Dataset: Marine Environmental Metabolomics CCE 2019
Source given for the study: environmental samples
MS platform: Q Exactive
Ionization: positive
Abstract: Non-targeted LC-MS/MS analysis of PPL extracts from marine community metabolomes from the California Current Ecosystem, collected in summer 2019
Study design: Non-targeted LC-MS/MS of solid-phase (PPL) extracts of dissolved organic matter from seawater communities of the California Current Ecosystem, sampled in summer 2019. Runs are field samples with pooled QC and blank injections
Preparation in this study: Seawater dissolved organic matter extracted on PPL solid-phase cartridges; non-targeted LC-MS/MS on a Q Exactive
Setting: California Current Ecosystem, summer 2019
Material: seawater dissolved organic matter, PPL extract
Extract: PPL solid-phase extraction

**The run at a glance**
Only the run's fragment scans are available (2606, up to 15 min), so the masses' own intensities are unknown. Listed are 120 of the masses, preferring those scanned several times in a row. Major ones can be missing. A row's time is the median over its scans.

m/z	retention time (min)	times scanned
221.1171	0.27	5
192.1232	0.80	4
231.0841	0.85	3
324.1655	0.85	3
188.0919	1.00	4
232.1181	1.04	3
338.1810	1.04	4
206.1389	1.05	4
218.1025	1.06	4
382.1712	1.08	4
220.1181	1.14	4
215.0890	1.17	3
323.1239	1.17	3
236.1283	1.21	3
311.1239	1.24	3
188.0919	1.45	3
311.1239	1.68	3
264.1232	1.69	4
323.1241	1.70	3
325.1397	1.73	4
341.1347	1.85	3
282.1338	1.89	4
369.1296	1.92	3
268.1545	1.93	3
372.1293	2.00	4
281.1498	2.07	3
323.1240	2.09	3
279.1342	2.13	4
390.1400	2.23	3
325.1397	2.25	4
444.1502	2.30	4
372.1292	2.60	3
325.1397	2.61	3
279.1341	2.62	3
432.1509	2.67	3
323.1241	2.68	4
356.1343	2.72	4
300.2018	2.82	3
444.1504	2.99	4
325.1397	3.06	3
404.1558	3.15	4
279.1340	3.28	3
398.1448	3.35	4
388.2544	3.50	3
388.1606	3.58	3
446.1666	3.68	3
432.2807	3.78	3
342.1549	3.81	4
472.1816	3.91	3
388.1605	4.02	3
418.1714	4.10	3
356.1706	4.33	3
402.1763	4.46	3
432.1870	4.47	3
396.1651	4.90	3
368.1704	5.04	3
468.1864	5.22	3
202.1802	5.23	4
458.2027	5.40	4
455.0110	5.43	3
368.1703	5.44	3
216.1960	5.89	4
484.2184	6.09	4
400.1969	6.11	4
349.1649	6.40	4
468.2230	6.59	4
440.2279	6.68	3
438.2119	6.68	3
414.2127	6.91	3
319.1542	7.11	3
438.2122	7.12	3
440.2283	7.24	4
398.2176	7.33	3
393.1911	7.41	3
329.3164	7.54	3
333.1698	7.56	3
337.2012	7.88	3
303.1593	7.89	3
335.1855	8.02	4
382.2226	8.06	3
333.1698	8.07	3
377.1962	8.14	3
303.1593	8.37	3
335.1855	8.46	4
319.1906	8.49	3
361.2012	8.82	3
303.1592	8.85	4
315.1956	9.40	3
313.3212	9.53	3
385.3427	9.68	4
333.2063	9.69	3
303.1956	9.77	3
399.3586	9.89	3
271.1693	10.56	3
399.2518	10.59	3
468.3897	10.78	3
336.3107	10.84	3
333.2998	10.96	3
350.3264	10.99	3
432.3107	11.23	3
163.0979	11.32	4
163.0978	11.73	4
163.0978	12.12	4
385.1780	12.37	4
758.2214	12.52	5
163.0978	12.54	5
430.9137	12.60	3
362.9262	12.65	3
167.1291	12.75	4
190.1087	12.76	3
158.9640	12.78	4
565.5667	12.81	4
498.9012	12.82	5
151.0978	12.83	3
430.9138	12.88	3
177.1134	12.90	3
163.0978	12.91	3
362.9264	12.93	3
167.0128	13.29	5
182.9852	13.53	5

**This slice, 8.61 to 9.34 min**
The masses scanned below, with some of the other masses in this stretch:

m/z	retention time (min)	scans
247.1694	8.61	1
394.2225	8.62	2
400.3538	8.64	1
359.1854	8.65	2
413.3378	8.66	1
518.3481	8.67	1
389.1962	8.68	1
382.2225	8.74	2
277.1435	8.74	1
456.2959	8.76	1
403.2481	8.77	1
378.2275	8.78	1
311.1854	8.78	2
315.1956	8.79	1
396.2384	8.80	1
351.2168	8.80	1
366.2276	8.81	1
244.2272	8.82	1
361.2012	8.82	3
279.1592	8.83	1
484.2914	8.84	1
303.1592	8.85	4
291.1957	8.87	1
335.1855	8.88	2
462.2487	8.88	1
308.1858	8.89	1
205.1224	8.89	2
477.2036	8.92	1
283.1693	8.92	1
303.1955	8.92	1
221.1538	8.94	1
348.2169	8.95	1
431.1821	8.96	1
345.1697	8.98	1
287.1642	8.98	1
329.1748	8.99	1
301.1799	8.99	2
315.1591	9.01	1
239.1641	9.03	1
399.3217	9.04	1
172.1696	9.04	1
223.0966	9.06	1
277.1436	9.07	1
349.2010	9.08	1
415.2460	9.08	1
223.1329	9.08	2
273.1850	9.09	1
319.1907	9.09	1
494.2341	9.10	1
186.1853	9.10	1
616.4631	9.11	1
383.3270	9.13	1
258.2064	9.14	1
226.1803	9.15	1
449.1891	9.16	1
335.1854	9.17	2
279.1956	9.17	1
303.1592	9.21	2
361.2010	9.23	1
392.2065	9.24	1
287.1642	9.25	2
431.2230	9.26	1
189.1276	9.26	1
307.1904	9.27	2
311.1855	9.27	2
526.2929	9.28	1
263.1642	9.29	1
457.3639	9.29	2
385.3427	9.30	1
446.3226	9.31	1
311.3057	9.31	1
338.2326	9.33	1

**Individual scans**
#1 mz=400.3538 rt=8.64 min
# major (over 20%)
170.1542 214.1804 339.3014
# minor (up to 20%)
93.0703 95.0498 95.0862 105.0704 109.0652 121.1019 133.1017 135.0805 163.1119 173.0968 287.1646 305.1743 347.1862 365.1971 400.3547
C22H46N3O3+; most likely C22H45N3O3 as [M+H]+. No structure assigned. Likely class: Fatty Acyls.
Annotated peaks:
109.0652 C7H9O+
121.1019 C9H13+
135.0805 C9H11O+
170.1542 C10H20NO+
214.1804 C12H24NO2+
339.3014 C20H39N2O2+
400.3547 C22H46N3O3+ (precursor)
Candidates for C22H45N3O3 [M+H]+, with the chance of each:
CCCCCCCC(=O)NCCN(CCO)CCNC(=O)CCCCCCC (0.20)
CCCCCCCC(=O)NCCNCCN(CCO)C(=O)CCCCCCC (in silico) (0.03)
other (0.77)

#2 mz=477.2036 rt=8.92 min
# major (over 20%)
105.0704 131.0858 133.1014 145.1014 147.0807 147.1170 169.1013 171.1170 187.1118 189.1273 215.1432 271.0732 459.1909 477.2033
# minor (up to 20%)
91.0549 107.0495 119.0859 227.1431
Candidate ion formulas, none certain: C25H34O7P+ 0.83. The first would be C25H33O7P as [M+H]+. Assuming C25H34O7P+: assigned product ions: 271.0732 C12H16O5P+, 227.1431 C16H19O+, 215.1432 C15H19O+, 189.1273 C13H17O+, 187.1118 C13H15O+, 171.1170 C13H15+, 169.1013 C13H13+, 147.1170 C11H15+, 147.0807 C10H11O+, 131.0858 C10H11+, 119.0859 C9H11+, 107.0495 C7H7O+, 105.0704 C8H9+, 91.0549 C7H7+. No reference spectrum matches.

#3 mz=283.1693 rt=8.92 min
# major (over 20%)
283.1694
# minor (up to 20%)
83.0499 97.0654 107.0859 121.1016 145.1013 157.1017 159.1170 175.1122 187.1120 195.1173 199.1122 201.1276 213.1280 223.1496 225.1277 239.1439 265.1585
Composition C19H23O2+; not identified further.
Annotated peaks:
83.0499 C5H7O+
97.0654 C6H9O+
107.0859 C8H11+
121.1016 C9H13+
159.1170 C12H15+
175.1122 C12H15O+
187.1120 C13H15O+
195.1173 C15H15+
199.1122 C14H15O+
201.1276 C14H17O+
213.1280 C15H17O+
223.1496 C17H19+
225.1277 C16H17O+
239.1439 C17H19O+
283.1694 C19H23O2+ (precursor)

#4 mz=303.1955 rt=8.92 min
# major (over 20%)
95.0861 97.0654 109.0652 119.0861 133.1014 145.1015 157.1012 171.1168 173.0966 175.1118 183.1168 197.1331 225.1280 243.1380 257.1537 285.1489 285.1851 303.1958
Composition C19H27O3+; not identified further.
Annotated peaks:
95.0861 C7H11+
97.0654 C6H9O+
109.0652 C7H9O+
119.0861 C9H11+
171.1168 C13H15+
175.1118 C12H15O+
183.1168 C14H15+
197.1331 C15H17+
225.1280 C16H17O+
243.1380 C16H19O2+
257.1537 C17H21O2+
285.1851 C19H25O2+
303.1958 C19H27O3+ (precursor)

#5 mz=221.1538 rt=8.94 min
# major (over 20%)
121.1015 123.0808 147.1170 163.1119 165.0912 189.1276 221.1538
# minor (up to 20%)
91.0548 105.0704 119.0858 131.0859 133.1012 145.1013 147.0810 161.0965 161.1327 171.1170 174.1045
Composition C14H21O2+; not identified further.
Annotated peaks:
105.0704 C8H9+
119.0858 C9H11+
121.1015 C9H13+
123.0808 C8H11O+
131.0859 C10H11+
147.0810 C10H11O+
147.1170 C11H15+
161.0965 C11H13O+
161.1327 C12H17+
163.1119 C11H15O+
165.0912 C10H13O2+
171.1170 C13H15+
189.1276 C13H17O+
221.1538 C14H21O2+ (precursor)

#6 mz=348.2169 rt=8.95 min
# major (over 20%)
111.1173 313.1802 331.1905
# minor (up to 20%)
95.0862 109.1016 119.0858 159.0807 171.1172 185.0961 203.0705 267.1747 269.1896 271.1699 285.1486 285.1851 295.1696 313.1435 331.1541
C20H30NO4+; most likely C20H26O4 as [M+NH4]+. No structure assigned.
Annotated peaks:
95.0862 C7H11+
109.1016 C8H13+
111.1173 C8H15+
119.0858 C9H11+
159.0807 C11H11O+
171.1172 C13H15+
185.0961 C13H13O+
203.0705 C12H11O3+
267.1747 C19H23O+
271.1699 C18H23O2+
285.1486 C18H21O3+
285.1851 C19H25O2+
295.1696 C20H23O2+
313.1802 C20H25O3+
331.1905 C20H27O4+

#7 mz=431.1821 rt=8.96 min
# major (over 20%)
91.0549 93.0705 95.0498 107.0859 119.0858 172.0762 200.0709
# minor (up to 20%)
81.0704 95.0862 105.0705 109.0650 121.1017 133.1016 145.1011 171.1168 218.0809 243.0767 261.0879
By mass alone: 171.1168 C13H15+, 121.1017 C9H13+, 119.0858 C9H11+, 109.0650 C7H9O+, 107.0859 C8H11+, 105.0705 C8H9+, 95.0862 C7H11+, 95.0498 C6H7O+, 93.0705 C7H9+, 91.0549 C7H7+, 81.0704 C6H9+. Commonly read as 91.0549 (benzyl or tropylium), though other structures fit. Candidate ion formulas, none certain: C22H27N2O7+ 0.23. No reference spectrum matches.

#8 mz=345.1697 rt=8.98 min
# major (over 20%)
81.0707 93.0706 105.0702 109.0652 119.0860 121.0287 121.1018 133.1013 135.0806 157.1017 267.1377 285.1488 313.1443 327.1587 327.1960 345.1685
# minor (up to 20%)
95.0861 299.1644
Precursor loses CH4O to 313.1443, CH2O2 to 299.1644, C2H4O2 to 285.1488. By mass alone: 135.0806 C9H11O+, 121.1018 C9H13+, 119.0860 C9H11+, 109.0652 C7H9O+, 105.0702 C8H9+, 95.0861 C7H11+, 93.0706 C7H9+, 81.0707 C6H9+. Formula: undetermined. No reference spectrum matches.

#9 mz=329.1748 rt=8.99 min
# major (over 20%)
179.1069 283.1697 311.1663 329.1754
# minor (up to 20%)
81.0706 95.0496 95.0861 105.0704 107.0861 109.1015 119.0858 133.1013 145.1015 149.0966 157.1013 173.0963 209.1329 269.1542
Composition C20H25O4+; not identified further.
Annotated peaks:
81.0706 C6H9+
95.0496 C6H7O+
95.0861 C7H11+
105.0704 C8H9+
107.0861 C8H11+
109.1015 C8H13+
119.0858 C9H11+
149.0966 C10H13O+
179.1069 C11H15O2+
209.1329 C16H17+
269.1542 C18H21O2+
283.1697 C19H23O2+
311.1663 C20H23O3+
329.1754 C20H25O4+ (precursor)

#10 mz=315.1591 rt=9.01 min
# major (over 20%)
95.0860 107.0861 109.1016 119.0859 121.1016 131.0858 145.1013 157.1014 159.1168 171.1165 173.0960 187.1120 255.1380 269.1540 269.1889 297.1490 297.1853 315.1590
Composition C19H23O4+; not identified further.
Annotated peaks:
95.0860 C7H11+
107.0861 C8H11+
109.1016 C8H13+
119.0859 C9H11+
121.1016 C9H13+
131.0858 C10H11+
159.1168 C12H15+
171.1165 C13H15+
187.1120 C13H15O+
255.1380 C17H19O2+
269.1540 C18H21O2+
297.1490 C19H21O3+
315.1590 C19H23O4+ (precursor)

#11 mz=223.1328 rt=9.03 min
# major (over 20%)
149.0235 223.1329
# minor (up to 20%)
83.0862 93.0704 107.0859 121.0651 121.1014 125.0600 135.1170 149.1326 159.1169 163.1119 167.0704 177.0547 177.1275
C13H19O3+; most likely C13H18O3 as [M+H]+. No structure assigned. Some main peaks are unassigned, so the spectrum may be mixed.

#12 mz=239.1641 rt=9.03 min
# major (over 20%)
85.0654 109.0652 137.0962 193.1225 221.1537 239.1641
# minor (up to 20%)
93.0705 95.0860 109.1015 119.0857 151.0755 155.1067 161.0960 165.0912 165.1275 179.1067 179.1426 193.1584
C14H23O3+; most likely C14H22O3 as [M+H]+. No structure assigned.
Annotated peaks:
85.0654 C5H9O+
93.0705 C7H9+
95.0860 C7H11+
109.0652 C7H9O+
109.1015 C8H13+
119.0857 C9H11+
137.0962 C9H13O+
151.0755 C9H11O2+
155.1067 C9H15O2+
161.0960 C11H13O+
165.0912 C10H13O2+
165.1275 C11H17O+
179.1067 C11H15O2+
193.1225 C12H17O2+
193.1584 C13H21O+
221.1537 C14H21O2+
239.1641 C14H23O3+ (precursor)

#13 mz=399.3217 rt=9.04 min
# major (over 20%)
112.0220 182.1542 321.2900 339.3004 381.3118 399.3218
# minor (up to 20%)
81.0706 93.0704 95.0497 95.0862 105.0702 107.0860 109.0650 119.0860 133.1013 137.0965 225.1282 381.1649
Best ion formula, uncertain: C22H43N2O4+. This spectrum alone may not be enough to confirm it.
Annotated peaks:
81.0706 C6H9+
93.0704 C7H9+
95.0497 C6H7O+
95.0862 C7H11+
105.0702 C8H9+
107.0860 C8H11+
109.0650 C7H9O+
119.0860 C9H11+
137.0965 C9H13O+
182.1542 C11H20NO+
321.2900 C20H37N2O+
339.3004 C20H39N2O2+
381.3118 C22H41N2O3+
399.3218 C22H43N2O4+ (precursor)

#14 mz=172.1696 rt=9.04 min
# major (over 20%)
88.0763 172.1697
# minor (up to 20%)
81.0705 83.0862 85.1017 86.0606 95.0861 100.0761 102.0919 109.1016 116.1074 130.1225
C10H22NO+; most likely C10H21NO as [M+H]+. No structure assigned.
Annotated peaks:
88.0763 C4H10NO+
95.0861 C7H11+
100.0761 C5H10NO+
102.0919 C5H12NO+
116.1074 C6H14NO+
172.1697 C10H22NO+ (precursor)
Candidates for C10H21NO [M+H]+, with the chance of each:
Decanamide, CCCCCCCCCC(N)=O (0.20)
other (0.80)

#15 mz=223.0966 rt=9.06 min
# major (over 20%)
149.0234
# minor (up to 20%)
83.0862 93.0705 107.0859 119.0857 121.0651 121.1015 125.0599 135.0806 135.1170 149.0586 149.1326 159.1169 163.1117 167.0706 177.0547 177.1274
[M+H]+ of C12H14O4; a weak lead is Diethyl phthalate, CCOC(=O)c1ccccc1C(=O)OCC or something close to it.
Annotated peaks:
83.0862 C6H11+
107.0859 C8H11+
121.0651 C8H9O+
121.1015 C9H13+
135.1170 C10H15+
149.0234 C8H5O3+
177.0547 C10H9O3+
Candidates for C12H14O4 [M+H]+, with the chance of each:
Diethyl phthalate, CCOC(=O)c1ccccc1C(=O)OCC (0.47)
other (0.53)

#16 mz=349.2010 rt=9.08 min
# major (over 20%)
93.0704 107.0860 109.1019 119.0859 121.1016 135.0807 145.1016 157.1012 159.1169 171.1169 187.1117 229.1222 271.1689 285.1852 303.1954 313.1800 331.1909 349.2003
Composition C20H29O5+; not identified further.
Annotated peaks:
93.0704 C7H9+
107.0860 C8H11+
109.1019 C8H13+
119.0859 C9H11+
121.1016 C9H13+
135.0807 C9H11O+
159.1169 C12H15+
171.1169 C13H15+
187.1117 C13H15O+
229.1222 C15H17O2+
285.1852 C19H25O2+
303.1954 C19H27O3+
313.1800 C20H25O3+
331.1909 C20H27O4+
349.2003 C20H29O5+ (precursor)

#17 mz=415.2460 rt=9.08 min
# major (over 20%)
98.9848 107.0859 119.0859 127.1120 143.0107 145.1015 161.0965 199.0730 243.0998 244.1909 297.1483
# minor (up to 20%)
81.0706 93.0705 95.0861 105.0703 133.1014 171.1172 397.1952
Best ion formula, uncertain: C18H40O8P+.
Annotated peaks:
81.0706 C6H9+
93.0705 C7H9+
95.0861 C7H11+
98.9848 H4O4P+
105.0703 C8H9+
107.0859 C8H11+
119.0859 C9H11+
127.1120 C8H15O+
143.0107 C2H8O5P+
161.0965 C11H13O+
171.1172 C13H15+
199.0730 C6H16O5P+
243.0998 C8H20O6P+

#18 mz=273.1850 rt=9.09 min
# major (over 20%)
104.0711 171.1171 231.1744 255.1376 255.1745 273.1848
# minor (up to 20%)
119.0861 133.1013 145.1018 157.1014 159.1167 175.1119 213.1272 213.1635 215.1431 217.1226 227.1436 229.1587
Composition C18H25O2+; not identified further.
Annotated peaks:
119.0861 C9H11+
159.1167 C12H15+
171.1171 C13H15+
175.1119 C12H15O+
213.1272 C15H17O+
213.1635 C16H21+
215.1431 C15H19O+
217.1226 C14H17O2+
227.1436 C16H19O+
229.1587 C16H21O+
231.1744 C16H23O+
255.1745 C18H23O+
273.1848 C18H25O2+ (precursor)

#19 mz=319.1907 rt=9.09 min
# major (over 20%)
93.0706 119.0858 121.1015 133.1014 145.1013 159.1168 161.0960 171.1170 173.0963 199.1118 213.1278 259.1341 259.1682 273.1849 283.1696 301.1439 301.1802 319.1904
Level 3: related to the [M+H]+ ion of parthenolide, C=C1C(=O)OC2C1CCC(C)=CCCC1(C)OC21, with +C4H6O (+70.0419 Da). Formula C19H26O4, [M+H]+. The link is tentative.
Annotated peaks:
93.0706 C7H9+
119.0858 C9H11+
121.1015 C9H13+
159.1168 C12H15+
161.0960 C11H13O+
171.1170 C13H15+
199.1118 C14H15O+
213.1278 C15H17O+
259.1341 C16H19O3+
273.1849 C18H25O2+
283.1696 C19H23O2+
301.1802 C19H25O3+
319.1904 C19H27O4+ (precursor)

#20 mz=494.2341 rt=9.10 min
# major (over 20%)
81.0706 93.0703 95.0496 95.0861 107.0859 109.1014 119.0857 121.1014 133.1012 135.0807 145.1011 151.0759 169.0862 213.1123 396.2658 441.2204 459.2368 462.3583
By mass alone: 135.0807 C9H11O+, 121.1014 C9H13+, 119.0857 C9H11+, 109.1014 C8H13+, 107.0859 C8H11+, 95.0861 C7H11+, 95.0496 C6H7O+, 93.0703 C7H9+, 81.0706 C6H9+. Formula: undetermined. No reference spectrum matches.

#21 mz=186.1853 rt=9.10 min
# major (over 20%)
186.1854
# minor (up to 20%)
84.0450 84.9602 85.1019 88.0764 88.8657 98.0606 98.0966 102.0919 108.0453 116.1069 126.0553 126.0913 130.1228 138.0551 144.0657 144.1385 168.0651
C11H24NO+; most likely C11H23NO as [M+H]+. No structure assigned.
Annotated peaks:
85.1019 C6H13+
88.0764 C4H10NO+
98.0966 C6H12N+
102.0919 C5H12NO+
116.1069 C6H14NO+
130.1228 C7H16NO+
144.1385 C8H18NO+
186.1854 C11H24NO+ (precursor)
Candidates for C11H23NO [M+H]+, with the chance of each:
6-methyl-N-propylheptanamide, CCCNC(=O)CCCCC(C)C (0.20)
N-propyloctanamide, CCCCCCCC(=O)NCCC (0.14)
other (0.66)

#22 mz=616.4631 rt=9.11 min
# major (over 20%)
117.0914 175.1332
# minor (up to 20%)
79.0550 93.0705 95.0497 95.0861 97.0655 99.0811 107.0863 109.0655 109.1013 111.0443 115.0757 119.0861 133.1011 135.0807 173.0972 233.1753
Likely PPG (10), CC(O)COC(C)COC(C)COC(C)COC(C)COC(C)COC(C)COC(C)COC(C)COC(C)CO or a close isomer (C30H62O11, [M+NH4]+). Likely class: Organooxygen compounds.
Annotated peaks:
79.0550 C6H7+
93.0705 C7H9+
95.0497 C6H7O+
95.0861 C7H11+
97.0655 C6H9O+
99.0811 C6H11O+
107.0863 C8H11+
109.0655 C7H9O+
109.1013 C8H13+
111.0443 C6H7O2+
115.0757 C6H11O2+
117.0914 C6H13O2+
119.0861 C9H11+
135.0807 C9H11O+
175.1332 C9H19O3+
233.1753 C12H25O4+
Candidates for C30H62O11 [M+NH4]+, with the chance of each:
PPG (10), CC(O)COC(C)COC(C)COC(C)COC(C)COC(C)COC(C)COC(C)COC(C)COC(C)CO (0.21)
other (0.79)

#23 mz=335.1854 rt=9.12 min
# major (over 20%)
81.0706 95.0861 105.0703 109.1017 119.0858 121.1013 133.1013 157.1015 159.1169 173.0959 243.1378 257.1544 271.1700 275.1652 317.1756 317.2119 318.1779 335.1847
Composition C19H27O5+; not identified further.
Annotated peaks:
81.0706 C6H9+
95.0861 C7H11+
105.0703 C8H9+
109.1017 C8H13+
119.0858 C9H11+
121.1013 C9H13+
159.1169 C12H15+
243.1378 C16H19O2+
257.1544 C17H21O2+
271.1700 C18H23O2+
275.1652 C17H23O3+
317.1756 C19H25O4+
335.1847 C19H27O5+ (precursor)

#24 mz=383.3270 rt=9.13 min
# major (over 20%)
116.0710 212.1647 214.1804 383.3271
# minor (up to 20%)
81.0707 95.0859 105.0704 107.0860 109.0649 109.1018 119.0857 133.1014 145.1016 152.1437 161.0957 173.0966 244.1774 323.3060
C22H43N2O3+; most likely C22H42N2O3 as [M+H]+. No structure assigned.
Annotated peaks:
81.0707 C6H9+
95.0859 C7H11+
105.0704 C8H9+
107.0860 C8H11+
109.0649 C7H9O+
109.1018 C8H13+
116.0710 C5H10NO2+
119.0857 C9H11+
152.1437 C10H18N+
161.0957 C11H13O+
212.1647 C12H22NO2+
214.1804 C12H24NO2+
323.3060 C20H39N2O+
383.3271 C22H43N2O3+ (precursor)

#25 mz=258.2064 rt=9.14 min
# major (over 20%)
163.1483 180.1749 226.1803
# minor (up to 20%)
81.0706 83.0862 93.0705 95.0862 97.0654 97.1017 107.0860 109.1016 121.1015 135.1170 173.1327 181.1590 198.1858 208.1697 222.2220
Composition C14H28NO3+; not identified further. Likely class: Fatty Acyls.
Annotated peaks:
81.0706 C6H9+
83.0862 C6H11+
93.0705 C7H9+
95.0862 C7H11+
97.1017 C7H13+
107.0860 C8H11+
109.1016 C8H13+
121.1015 C9H13+
163.1483 C12H19+
173.1327 C13H17+
180.1749 C12H22N+
181.1590 C12H21O+
198.1858 C12H24NO+
208.1697 C13H22NO+
226.1803 C13H24NO2+

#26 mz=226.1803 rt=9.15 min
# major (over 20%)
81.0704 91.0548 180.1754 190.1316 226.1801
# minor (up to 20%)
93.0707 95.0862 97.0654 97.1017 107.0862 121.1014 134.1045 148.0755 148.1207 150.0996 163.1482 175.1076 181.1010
C13H24NO2+; most likely C13H23NO2 as [M+H]+. No structure assigned.
Annotated peaks:
81.0704 C6H9+
91.0548 C7H7+
93.0707 C7H9+
95.0862 C7H11+
97.0654 C6H9O+
97.1017 C7H13+
107.0862 C8H11+
121.1014 C9H13+
163.1482 C12H19+
180.1754 C12H22N+
226.1801 C13H24NO2+ (precursor)

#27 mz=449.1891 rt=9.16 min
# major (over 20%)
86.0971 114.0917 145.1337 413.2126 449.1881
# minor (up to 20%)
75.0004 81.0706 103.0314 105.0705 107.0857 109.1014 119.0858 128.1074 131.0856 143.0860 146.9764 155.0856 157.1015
Precursor loses HCl to 413.2126. By mass alone: 145.1337 C7H17N2O+, 143.0860 C11H11+, 128.1074 C7H14NO+, 114.0917 C6H12NO+, 86.0971 C5H12N+, 81.0706 C6H9+. Commonly read as 86.0971 (leucine or isoleucine immonium), though other structures fit. Formula: undetermined. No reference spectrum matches.

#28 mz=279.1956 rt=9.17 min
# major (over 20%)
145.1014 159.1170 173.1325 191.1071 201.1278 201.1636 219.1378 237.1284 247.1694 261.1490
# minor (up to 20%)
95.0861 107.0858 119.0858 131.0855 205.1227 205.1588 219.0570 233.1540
Composition C17H27O3+; not identified further.
Annotated peaks:
95.0861 C7H11+
107.0858 C8H11+
119.0858 C9H11+
131.0855 C10H11+
159.1170 C12H15+
173.1325 C13H17+
191.1071 C12H15O2+
201.1278 C14H17O+
201.1636 C15H21+
205.1227 C13H17O2+
205.1588 C14H21O+
219.1378 C14H19O2+
233.1540 C15H21O2+
247.1694 C16H23O2+

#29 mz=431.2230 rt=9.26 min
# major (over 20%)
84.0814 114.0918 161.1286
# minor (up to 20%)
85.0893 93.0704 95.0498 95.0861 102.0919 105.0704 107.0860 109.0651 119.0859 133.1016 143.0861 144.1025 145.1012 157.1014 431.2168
By mass alone: 161.1286 C7H17N2O2+, 144.1025 C7H14NO2+, 143.0861 C11H11+, 119.0859 C9H11+, 114.0918 C6H12NO+, 109.0651 C7H9O+, 107.0860 C8H11+, 105.0704 C8H9+, 102.0919 C5H12NO+, 95.0861 C7H11+, 95.0498 C6H7O+, 93.0704 C7H9+, 84.0814 C5H10N+. Commonly read as 84.0814 (lysine or pipecolate immonium), though other structures fit. Formula: undetermined. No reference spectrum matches.

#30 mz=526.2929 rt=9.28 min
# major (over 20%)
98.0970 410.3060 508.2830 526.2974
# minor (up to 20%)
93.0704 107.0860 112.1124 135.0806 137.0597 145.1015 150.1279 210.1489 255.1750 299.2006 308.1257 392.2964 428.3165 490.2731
C27H45NO7P+; most likely C27H44NO7P as [M+H]+. No structure assigned.
Annotated peaks:
93.0704 C7H9+
98.0970 C6H12N+
107.0860 C8H11+
112.1124 C7H14N+
135.0806 C9H11O+
137.0597 C8H9O2+
150.1279 C10H16N+
210.1489 C12H20NO2+
255.1750 C18H23O+
299.2006 C20H27O2+
308.1257 C12H23NO6P+
428.3165 C27H42NO3+
490.2731 C27H41NO5P+
508.2830 C27H43NO6P+
526.2974 C27H45NO7P+ (precursor)

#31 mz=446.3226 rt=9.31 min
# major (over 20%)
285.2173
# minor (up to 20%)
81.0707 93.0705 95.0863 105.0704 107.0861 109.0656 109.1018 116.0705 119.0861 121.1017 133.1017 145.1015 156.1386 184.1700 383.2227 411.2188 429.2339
By mass alone: 156.1386 C9H18NO+, 121.1017 C9H13+, 119.0861 C9H11+, 116.0705 C5H10NO2+, 109.1018 C8H13+, 109.0656 C7H9O+, 107.0861 C8H11+, 105.0704 C8H9+, 95.0863 C7H11+, 93.0705 C7H9+, 81.0707 C6H9+. Candidate ion formulas, none certain: C22H44N3O6+ 0.10. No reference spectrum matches.

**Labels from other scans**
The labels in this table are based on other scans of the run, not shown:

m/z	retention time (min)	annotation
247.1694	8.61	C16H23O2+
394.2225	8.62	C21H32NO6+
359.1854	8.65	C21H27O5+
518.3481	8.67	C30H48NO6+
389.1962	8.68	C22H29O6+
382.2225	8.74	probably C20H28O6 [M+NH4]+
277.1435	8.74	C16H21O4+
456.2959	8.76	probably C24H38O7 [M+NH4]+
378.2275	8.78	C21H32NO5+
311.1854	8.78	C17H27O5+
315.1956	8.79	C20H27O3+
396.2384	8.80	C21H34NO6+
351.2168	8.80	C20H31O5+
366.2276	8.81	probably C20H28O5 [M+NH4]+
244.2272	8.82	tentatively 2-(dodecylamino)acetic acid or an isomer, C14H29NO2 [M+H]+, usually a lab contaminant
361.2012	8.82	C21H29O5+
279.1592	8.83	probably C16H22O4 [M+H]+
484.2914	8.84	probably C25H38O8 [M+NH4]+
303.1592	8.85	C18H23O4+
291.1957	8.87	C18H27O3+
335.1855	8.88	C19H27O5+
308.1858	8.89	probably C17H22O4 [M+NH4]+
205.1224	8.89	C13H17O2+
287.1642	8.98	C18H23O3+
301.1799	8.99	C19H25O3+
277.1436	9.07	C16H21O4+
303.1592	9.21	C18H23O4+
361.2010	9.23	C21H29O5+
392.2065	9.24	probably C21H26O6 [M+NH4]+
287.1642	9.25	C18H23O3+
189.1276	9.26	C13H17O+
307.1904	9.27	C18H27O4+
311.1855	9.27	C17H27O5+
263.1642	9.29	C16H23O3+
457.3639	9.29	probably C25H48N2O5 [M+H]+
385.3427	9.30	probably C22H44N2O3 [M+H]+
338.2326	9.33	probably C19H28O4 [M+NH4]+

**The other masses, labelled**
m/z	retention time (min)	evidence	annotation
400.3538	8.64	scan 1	probably C22H45N3O3 [M+H]+
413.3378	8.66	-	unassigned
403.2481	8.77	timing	probably [M+H-2H2O]+ of the molecule that gives 456.2959 (C24H38O7)
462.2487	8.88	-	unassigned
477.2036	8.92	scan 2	unassigned
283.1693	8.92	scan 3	C19H23O2+
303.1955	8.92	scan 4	C19H27O3+
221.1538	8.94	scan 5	C14H21O2+
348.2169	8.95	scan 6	probably C20H26O4 [M+NH4]+
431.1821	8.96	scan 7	unassigned
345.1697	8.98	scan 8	unassigned
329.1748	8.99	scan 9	C20H25O4+
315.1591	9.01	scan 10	C19H23O4+
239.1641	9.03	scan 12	probably C14H22O3 [M+H]+
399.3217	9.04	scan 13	tentatively C22H43N2O4+
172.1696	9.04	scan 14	probably C10H21NO [M+H]+
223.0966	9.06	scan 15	tentatively Diethyl phthalate or an isomer, C12H14O4 [M+H]+, usually a lab contaminant
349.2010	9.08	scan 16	C20H29O5+
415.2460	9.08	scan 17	tentatively C18H40O8P+
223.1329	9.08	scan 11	probably C13H18O3 [M+H]+ (the spectrum may be mixed)
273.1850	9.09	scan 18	C18H25O2+
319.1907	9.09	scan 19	probably C19H26O4 [M+H]+
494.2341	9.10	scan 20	unassigned
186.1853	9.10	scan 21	probably C11H23NO [M+H]+
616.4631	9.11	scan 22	likely PPG (10) or an isomer, C30H62O11 [M+NH4]+, usually a lab contaminant
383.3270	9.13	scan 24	probably C22H42N2O3 [M+H]+
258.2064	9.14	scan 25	C14H28NO3+
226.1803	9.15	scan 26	probably C13H23NO2 [M+H]+
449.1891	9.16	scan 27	unassigned
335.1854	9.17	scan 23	C19H27O5+
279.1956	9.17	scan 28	C17H27O3+
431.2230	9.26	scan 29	unassigned
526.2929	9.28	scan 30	probably C27H44NO7P [M+H]+
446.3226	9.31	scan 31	unassigned
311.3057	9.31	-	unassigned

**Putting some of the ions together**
- At 8.76 min, 2 masses probably come from one molecule, C24H38O7: 456.2959 [M+NH4]+ and 403.2481 [M+H-2H2O]+.